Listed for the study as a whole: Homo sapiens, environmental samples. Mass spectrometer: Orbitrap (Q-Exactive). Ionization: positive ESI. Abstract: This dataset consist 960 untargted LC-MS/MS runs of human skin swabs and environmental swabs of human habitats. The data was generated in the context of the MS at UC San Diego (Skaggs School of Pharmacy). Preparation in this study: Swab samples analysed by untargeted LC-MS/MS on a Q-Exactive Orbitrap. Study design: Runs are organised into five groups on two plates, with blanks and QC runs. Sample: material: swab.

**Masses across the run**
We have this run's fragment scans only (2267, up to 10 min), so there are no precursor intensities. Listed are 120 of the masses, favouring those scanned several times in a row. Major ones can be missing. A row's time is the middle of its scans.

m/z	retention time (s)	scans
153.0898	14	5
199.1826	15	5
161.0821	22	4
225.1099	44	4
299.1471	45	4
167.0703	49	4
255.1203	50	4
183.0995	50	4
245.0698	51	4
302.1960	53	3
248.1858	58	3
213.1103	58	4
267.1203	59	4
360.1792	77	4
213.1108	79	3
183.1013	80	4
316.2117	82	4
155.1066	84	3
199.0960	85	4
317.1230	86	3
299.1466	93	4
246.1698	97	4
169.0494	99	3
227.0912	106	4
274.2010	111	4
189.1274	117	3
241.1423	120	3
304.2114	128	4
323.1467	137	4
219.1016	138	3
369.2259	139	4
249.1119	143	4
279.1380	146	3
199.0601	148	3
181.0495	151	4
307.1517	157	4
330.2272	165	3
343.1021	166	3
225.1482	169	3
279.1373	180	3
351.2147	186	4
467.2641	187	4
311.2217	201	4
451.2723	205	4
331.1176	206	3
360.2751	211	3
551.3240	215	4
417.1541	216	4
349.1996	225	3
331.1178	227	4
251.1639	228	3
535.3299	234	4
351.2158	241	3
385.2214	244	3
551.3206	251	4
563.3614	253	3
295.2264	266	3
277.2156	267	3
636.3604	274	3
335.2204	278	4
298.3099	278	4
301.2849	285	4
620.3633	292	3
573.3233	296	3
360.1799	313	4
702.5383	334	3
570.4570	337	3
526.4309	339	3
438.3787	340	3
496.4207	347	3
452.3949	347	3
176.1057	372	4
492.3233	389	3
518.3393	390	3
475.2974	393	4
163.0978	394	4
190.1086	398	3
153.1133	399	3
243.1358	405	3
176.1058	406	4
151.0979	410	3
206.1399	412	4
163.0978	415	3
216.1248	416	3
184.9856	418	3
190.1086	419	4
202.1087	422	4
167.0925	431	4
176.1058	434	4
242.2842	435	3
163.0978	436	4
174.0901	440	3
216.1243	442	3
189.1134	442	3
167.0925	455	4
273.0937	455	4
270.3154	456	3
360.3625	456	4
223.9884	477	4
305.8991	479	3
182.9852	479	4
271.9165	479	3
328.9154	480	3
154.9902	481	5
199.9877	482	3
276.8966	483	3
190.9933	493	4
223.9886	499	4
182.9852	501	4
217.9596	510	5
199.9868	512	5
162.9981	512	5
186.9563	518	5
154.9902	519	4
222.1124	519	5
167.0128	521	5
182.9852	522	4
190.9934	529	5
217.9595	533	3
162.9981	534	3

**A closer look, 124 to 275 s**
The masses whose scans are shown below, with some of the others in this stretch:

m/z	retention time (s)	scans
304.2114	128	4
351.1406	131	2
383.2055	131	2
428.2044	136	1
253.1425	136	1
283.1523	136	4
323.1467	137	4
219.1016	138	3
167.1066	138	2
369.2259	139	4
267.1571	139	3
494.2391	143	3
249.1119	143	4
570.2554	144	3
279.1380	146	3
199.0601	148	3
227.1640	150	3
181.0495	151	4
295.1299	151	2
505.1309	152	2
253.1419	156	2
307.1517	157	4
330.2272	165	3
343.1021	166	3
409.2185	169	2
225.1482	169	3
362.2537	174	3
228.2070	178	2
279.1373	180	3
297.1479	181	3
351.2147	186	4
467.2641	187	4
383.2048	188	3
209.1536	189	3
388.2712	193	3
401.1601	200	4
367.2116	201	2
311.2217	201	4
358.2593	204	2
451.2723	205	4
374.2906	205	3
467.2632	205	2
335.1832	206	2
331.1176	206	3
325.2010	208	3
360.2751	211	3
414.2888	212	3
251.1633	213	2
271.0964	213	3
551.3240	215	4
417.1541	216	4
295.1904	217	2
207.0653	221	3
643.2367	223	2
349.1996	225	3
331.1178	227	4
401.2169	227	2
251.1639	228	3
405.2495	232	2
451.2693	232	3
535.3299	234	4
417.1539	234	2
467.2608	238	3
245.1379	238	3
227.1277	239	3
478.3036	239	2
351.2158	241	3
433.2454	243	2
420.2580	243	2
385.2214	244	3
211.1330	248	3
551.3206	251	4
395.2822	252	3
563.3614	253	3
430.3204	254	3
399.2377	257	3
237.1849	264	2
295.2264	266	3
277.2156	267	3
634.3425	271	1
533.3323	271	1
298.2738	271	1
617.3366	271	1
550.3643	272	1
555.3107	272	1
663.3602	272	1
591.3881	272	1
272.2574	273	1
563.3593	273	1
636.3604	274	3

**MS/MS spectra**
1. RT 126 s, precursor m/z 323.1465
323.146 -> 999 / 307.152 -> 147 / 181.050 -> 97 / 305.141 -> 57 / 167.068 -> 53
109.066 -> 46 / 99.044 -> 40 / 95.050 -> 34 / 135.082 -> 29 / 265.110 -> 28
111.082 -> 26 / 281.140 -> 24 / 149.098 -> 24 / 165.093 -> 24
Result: Composition C15H24NaO6+; not identified further. This scan alone may not settle the call.

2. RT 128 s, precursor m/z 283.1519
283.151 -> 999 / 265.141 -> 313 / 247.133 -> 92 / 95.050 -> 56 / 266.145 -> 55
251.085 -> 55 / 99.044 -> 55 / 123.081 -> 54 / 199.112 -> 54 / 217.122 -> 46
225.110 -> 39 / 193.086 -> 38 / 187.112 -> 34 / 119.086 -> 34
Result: Mass differences fit H2O to 265.141. Tentative composition C13H24NaO5+. This scan alone may not settle the call.

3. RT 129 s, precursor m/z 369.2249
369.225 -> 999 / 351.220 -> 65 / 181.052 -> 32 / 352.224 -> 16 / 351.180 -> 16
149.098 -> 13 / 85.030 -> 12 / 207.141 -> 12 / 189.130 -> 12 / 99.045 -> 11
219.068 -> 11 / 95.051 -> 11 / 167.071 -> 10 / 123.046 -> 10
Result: Composition C18H34NaO6+; not identified further. This scan alone may not settle the call.

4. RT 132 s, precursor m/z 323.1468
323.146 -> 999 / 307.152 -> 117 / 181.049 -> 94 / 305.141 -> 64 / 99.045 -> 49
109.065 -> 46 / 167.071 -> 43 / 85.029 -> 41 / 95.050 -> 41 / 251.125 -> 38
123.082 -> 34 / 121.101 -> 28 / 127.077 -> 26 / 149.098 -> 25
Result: Composition C15H24NaO6+; not identified further. This scan alone may not settle the call.

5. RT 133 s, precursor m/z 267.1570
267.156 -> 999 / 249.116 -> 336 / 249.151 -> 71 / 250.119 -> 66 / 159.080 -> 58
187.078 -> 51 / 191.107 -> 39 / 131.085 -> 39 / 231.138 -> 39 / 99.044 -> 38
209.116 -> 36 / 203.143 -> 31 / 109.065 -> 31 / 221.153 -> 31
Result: Fragments with one fitting formula: 99.044 C5H7O2+.

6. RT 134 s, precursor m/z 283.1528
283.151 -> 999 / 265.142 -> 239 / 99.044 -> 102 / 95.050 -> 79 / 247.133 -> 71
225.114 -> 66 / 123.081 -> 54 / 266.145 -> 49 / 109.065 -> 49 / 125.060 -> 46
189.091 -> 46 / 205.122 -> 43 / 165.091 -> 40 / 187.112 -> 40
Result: Mass differences fit H2O to 265.142, 2 H2O to 247.133. Fragments with one fitting formula: 125.060 C7H9O2+, 109.065 C7H9O+, 99.044 C5H7O2+, 95.050 C6H7O+.

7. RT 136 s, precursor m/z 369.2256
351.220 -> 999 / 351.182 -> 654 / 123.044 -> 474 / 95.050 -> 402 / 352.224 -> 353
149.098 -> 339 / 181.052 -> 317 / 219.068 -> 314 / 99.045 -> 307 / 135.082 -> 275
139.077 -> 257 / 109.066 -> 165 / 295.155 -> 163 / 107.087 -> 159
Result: Fragments with one fitting formula: 123.044 C7H7O2+.

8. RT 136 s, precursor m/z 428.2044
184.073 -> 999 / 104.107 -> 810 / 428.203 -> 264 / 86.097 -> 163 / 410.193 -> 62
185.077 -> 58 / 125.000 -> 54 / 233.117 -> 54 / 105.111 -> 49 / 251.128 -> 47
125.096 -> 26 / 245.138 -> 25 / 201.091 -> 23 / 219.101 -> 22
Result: Peaks explained: 410.193 C17H33NO8P+, 233.117 C14H17O3+, 184.073 C5H15NO4P+, 125.000 C2H6O4P+, 104.107 C5H14NO+, 86.097 C5H12N+. Likely the lipid LPC 9:1;O2 (C17H34NO9P, [M+H]+).

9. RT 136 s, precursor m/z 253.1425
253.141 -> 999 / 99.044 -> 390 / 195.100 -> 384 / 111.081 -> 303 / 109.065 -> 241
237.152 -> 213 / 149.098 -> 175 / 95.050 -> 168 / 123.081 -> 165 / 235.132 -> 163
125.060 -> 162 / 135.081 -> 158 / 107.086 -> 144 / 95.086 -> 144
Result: Mass differences fit H2O to 235.132, C6H10O4 to 107.086. Fragments with one fitting formula: 125.060 C7H9O2+, 111.081 C7H11O+, 109.065 C7H9O+, 99.044 C5H7O2+, 95.050 C6H7O+.

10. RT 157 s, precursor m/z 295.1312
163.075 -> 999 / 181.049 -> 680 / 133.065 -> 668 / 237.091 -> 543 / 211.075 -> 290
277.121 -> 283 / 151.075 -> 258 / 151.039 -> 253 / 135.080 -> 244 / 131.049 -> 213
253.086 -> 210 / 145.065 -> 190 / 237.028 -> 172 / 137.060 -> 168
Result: Mass differences fit H2O to 277.121. Tentative composition C19H19O3+. This scan alone may not settle the call.
Chance of each structure for C19H18O3 [M+H]+:
  O=C1C=CCCc2ccc(O)c(c2)-c2cc(ccc2O)CC1 (0.10)
  O=C1C=CCCCc2ccc(O)c(c2)-c2cc(ccc2O)C1 (0.05)
  O=C1C=CCc2ccc(O)c(c2)-c2cc(ccc2O)CCC1 (0.03)
  not listed (0.82)

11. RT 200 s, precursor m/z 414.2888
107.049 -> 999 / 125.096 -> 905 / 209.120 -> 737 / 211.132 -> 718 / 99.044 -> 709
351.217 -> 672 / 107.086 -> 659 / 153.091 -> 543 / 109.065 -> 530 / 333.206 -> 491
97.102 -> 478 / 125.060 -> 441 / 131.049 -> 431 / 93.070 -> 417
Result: Fragments with one fitting formula: 109.065 C7H9O+, 107.086 C8H11+, 107.049 C7H7O+, 99.044 C5H7O2+, 97.102 C7H13+.

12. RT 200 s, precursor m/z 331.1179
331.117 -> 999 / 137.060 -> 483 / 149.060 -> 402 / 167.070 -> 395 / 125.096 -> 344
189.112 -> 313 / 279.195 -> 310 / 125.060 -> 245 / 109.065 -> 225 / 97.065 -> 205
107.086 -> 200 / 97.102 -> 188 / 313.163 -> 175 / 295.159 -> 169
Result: Assigned product ions: 167.070 C9H11O3+, 149.060 C9H9O2+, 137.060 C8H9O2+, 125.060 C7H9O2+, 109.065 C7H9O+, 97.065 C6H9O+. Tentative composition C18H19O6+.

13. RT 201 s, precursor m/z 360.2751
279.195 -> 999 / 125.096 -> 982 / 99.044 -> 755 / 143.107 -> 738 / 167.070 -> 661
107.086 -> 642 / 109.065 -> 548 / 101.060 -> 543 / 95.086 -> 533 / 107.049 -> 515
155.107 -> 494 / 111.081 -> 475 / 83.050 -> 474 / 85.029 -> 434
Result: Tentative composition C19H38NO5+. This ion alone may not settle the call.

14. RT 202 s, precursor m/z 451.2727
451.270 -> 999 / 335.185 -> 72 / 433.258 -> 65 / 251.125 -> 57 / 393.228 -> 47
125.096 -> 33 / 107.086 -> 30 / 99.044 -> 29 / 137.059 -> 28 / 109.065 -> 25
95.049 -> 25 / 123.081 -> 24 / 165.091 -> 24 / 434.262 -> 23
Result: Fragments with one fitting formula: 109.065 C7H9O+, 107.086 C8H11+, 99.044 C5H7O2+, 95.049 C6H7O+.

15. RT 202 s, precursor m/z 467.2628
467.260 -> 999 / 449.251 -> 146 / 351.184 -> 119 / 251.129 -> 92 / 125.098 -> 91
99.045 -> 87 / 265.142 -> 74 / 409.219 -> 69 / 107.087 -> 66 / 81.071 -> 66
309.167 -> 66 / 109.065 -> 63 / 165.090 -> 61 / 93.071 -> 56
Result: Mass differences fit H2O to 449.251. Tentative composition C23H40NaO8+. This scan alone may not settle the call.

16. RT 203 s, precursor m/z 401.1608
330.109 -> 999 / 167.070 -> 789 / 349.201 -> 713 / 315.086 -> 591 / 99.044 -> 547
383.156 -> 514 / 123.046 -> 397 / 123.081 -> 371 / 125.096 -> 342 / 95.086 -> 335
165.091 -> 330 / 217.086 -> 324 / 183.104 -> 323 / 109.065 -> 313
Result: Assigned product ions: 315.086 C17H15O6+, 217.086 C13H13O3+, 167.070 C9H11O3+, 165.091 C10H13O2+, 99.044 C5H7O2+, 95.086 C7H11+. Tentative composition C22H25O7+.

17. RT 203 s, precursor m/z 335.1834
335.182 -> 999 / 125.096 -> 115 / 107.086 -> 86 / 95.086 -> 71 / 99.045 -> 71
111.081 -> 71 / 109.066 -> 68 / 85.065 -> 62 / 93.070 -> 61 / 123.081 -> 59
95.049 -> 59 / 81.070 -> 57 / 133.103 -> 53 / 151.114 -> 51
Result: C17H28NaO5+; most likely C17H28O5 as [M+Na]+. No structure assigned. This scan alone may not settle the call.

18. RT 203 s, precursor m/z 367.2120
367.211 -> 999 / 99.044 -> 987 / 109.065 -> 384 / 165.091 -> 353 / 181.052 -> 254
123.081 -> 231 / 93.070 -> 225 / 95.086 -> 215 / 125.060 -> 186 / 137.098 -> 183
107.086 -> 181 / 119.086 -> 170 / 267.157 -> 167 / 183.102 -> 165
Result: Composition C20H31O6+; not identified further. This scan alone may not settle the call.

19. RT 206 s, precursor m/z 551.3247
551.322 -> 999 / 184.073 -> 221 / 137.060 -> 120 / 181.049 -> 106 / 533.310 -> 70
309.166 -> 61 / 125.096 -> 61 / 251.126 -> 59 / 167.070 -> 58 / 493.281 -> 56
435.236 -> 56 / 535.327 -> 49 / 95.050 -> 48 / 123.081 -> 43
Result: Unassigned.

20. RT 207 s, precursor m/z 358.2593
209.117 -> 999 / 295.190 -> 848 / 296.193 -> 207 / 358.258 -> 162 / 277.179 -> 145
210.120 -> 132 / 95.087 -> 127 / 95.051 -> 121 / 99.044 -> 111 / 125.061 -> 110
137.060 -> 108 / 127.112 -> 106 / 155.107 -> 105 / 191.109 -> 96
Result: Tentative composition C19H36NO5+. This scan alone may not settle the call.

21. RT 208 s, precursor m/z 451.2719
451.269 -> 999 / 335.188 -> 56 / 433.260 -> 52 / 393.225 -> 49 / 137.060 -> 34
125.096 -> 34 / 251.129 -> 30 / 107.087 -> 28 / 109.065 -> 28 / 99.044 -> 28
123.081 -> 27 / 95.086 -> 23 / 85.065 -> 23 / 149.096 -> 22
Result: Fragments with one fitting formula: 109.065 C7H9O+, 99.044 C5H7O2+, 95.086 C7H11+, 85.065 C5H9O+.

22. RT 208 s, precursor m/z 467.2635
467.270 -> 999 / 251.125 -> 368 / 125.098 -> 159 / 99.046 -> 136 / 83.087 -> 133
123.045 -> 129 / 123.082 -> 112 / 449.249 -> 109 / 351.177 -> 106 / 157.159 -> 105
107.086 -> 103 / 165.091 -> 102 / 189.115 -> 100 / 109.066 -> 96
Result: Fragments with one fitting formula: 157.159 C10H21O+, 123.045 C7H7O2+, 107.086 C8H11+.

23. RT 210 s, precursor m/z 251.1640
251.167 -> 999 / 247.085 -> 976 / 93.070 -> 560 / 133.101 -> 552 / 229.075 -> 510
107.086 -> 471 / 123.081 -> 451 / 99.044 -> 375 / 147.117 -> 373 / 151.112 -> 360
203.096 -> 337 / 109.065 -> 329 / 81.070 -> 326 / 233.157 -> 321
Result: Fragments with one fitting formula: 147.117 C11H15+, 109.065 C7H9O+, 107.086 C8H11+, 99.044 C5H7O2+, 93.070 C7H9+.

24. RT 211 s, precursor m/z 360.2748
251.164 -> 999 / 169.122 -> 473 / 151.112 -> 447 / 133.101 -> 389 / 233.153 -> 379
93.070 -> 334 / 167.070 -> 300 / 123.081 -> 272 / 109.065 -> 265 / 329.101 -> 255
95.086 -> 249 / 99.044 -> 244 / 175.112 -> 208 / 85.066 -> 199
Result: Tentative composition C19H38NO5+. This ion alone may not settle the call.

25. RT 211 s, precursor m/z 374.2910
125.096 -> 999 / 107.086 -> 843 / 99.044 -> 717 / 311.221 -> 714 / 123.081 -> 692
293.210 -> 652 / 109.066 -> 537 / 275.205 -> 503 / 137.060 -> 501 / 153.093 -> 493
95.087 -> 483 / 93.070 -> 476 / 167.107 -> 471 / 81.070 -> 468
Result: Fragments with one fitting formula: 107.086 C8H11+, 99.044 C5H7O2+, 93.070 C7H9+, 81.070 C6H9+. Tentative formulas, best first: C20H40NO5+, score 0.32.

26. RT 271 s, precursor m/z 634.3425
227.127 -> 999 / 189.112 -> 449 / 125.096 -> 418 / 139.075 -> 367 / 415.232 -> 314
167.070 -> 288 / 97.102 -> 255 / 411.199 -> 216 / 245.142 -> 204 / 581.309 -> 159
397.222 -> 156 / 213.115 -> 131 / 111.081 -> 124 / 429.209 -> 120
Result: Assigned ions: 227.127 C12H19O4+, 189.112 C9H17O4+. Tentative composition C30H52NO13+.

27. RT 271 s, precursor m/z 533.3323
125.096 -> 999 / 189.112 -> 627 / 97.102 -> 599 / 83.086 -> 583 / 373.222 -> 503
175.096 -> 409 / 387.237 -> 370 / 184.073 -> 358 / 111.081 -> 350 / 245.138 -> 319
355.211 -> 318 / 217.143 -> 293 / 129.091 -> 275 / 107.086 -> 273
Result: Fragments with one fitting formula: 129.091 C7H13O2+, 111.081 C7H11O+, 107.086 C8H11+, 97.102 C7H13+, 83.086 C6H11+. Tentative formulas, best first: C28H45N4O6+, score 0.13.

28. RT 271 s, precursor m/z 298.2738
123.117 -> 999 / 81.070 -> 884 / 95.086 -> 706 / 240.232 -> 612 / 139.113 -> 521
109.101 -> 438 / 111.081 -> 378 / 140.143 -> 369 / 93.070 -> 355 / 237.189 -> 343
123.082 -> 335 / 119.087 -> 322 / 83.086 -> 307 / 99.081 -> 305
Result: Composition C18H36NO2+; not identified further. This scan alone may not settle the call.

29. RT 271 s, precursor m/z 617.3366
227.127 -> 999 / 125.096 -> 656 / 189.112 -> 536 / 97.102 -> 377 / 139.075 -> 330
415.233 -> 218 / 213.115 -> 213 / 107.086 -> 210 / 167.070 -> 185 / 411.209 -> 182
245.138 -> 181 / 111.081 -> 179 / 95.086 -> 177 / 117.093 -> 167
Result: Fragments with one fitting formula: 111.081 C7H11O+, 107.086 C8H11+, 97.102 C7H13+, 95.086 C7H11+.

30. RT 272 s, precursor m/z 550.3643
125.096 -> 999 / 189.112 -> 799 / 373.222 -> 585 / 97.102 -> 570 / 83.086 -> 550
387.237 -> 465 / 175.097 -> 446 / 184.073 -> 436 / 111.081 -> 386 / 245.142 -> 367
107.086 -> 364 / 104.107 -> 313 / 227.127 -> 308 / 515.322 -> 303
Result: Fragments with one fitting formula: 111.081 C7H11O+, 107.086 C8H11+, 104.107 C5H14NO+, 97.102 C7H13+, 83.086 C6H11+. Possible markers: 104.107 (choline).

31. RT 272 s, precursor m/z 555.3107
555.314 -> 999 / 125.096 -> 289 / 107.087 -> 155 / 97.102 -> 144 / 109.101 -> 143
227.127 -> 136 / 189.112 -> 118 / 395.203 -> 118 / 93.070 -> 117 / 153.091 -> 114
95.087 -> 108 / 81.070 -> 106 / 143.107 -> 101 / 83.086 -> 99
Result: Tentative composition C27H48NaO10+.

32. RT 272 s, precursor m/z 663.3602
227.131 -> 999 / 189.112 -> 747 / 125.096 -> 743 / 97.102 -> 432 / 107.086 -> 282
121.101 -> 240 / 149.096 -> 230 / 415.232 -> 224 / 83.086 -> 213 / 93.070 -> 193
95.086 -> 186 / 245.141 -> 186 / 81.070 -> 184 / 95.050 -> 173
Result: Assigned product ions: 415.232 C21H35O8+, 189.112 C9H17O4+, 107.086 C8H11+, 97.102 C7H13+, 93.070 C7H9+, 83.086 C6H11+. C32H55O14+; most likely C32H54O14 as [M+H]+. No structure assigned.

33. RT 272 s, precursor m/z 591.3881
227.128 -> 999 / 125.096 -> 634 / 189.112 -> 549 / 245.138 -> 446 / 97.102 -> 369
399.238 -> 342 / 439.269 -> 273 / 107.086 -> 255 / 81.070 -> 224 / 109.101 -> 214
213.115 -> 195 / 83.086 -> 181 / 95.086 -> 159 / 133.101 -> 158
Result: Fragments with one fitting formula: 109.101 C8H13+, 107.086 C8H11+, 97.102 C7H13+, 83.086 C6H11+, 81.070 C6H9+.

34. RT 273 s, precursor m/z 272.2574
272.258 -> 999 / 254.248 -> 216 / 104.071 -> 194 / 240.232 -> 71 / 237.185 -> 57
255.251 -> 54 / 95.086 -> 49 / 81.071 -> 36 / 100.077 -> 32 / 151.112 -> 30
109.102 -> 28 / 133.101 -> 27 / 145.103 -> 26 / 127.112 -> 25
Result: Mass differences fit H2O to 254.248, CH4O to 240.232. Fragments: 254.248 C16H32NO+, 240.232 C15H30NO+, 109.102 C8H13+, 104.071 C4H10NO2+, 95.086 C7H11+, 81.071 C6H9+. Tentative composition C16H34NO2+.

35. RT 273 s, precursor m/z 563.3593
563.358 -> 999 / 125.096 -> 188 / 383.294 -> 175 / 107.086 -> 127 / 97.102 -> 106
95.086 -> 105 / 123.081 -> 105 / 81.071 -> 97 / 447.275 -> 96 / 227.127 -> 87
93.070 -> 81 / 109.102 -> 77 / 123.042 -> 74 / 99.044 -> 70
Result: Tentative composition C32H51O8+. This scan alone may not settle the call.

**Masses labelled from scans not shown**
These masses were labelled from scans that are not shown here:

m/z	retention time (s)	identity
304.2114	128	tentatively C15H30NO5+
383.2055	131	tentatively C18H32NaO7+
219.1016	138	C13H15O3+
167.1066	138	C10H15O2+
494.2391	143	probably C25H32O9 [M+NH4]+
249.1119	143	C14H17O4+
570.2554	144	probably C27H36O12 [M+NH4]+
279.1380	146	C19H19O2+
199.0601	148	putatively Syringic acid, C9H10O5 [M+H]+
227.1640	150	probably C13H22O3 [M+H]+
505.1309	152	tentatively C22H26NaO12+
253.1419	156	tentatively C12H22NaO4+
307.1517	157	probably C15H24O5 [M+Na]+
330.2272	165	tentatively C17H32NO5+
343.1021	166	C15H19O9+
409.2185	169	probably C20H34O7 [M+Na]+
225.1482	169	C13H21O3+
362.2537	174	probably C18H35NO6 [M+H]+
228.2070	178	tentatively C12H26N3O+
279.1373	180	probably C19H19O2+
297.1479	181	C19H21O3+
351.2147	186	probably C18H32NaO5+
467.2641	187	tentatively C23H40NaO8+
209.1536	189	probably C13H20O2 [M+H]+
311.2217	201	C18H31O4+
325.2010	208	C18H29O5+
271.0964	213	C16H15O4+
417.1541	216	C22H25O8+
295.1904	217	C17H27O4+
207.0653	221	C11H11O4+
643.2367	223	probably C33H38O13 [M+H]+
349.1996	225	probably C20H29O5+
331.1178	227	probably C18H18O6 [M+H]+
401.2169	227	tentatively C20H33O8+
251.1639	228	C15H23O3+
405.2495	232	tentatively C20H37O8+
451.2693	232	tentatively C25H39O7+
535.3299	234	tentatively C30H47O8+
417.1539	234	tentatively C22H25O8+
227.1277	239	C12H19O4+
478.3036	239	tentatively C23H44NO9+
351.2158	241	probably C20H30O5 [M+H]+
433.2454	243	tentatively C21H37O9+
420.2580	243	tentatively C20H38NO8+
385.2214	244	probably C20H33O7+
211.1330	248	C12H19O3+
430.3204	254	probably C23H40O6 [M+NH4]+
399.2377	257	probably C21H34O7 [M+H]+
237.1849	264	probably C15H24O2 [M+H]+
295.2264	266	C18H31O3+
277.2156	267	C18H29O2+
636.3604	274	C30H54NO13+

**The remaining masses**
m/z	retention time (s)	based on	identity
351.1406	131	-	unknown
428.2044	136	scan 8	likely LPC 9:1;O2, C17H34NO9P [M+H]+
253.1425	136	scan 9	unknown
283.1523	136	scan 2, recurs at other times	tentatively C13H24NaO5+ (perhaps background, or a peak's tail)
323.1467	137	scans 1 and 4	probably C15H24NaO6+
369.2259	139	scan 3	probably C18H34NaO6+
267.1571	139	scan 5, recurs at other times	unknown (perhaps background, or a peak's tail)
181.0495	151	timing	probably [M+H-H2O]+ of the molecule that gives 199.0601 (putatively Syringic acid)
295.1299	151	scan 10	tentatively C19H19O3+
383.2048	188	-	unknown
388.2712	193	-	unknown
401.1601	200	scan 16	tentatively C22H25O7+
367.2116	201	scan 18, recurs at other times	probably C20H31O6+ (perhaps background, or a peak's tail)
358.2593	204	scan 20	tentatively C19H36NO5+
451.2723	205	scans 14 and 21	unknown
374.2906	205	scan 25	unknown
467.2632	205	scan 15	tentatively C23H40NaO8+
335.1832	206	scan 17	probably C17H28O5 [M+Na]+
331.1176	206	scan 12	tentatively C18H19O6+
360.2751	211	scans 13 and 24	tentatively C19H38NO5+
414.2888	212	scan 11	unknown
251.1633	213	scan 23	unknown
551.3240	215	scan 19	unknown
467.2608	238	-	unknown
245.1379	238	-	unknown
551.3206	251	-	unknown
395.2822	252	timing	probably [M+H-H2O]+ of the molecule that gives 430.3204 (C23H40O6)
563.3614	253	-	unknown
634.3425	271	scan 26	tentatively C30H52NO13+
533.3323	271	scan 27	unknown
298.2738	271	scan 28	probably C18H36NO2+
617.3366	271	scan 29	unknown
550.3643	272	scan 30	unknown
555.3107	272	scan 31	tentatively C27H48NaO10+
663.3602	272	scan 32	probably C32H54O14 [M+H]+
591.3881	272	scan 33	unknown
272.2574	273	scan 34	tentatively C16H34NO2+
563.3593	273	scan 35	tentatively C32H51O8+

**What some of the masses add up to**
- At 148 s, 2 masses probably come from one molecule, putatively Syringic acid (C9H10O5): 199.0601 [M+H]+ and 181.0495 [M+H-H2O]+.
- At 254 s, 2 masses probably come from one molecule, C23H40O6: 430.3204 [M+NH4]+ and 395.2822 [M+H-H2O]+.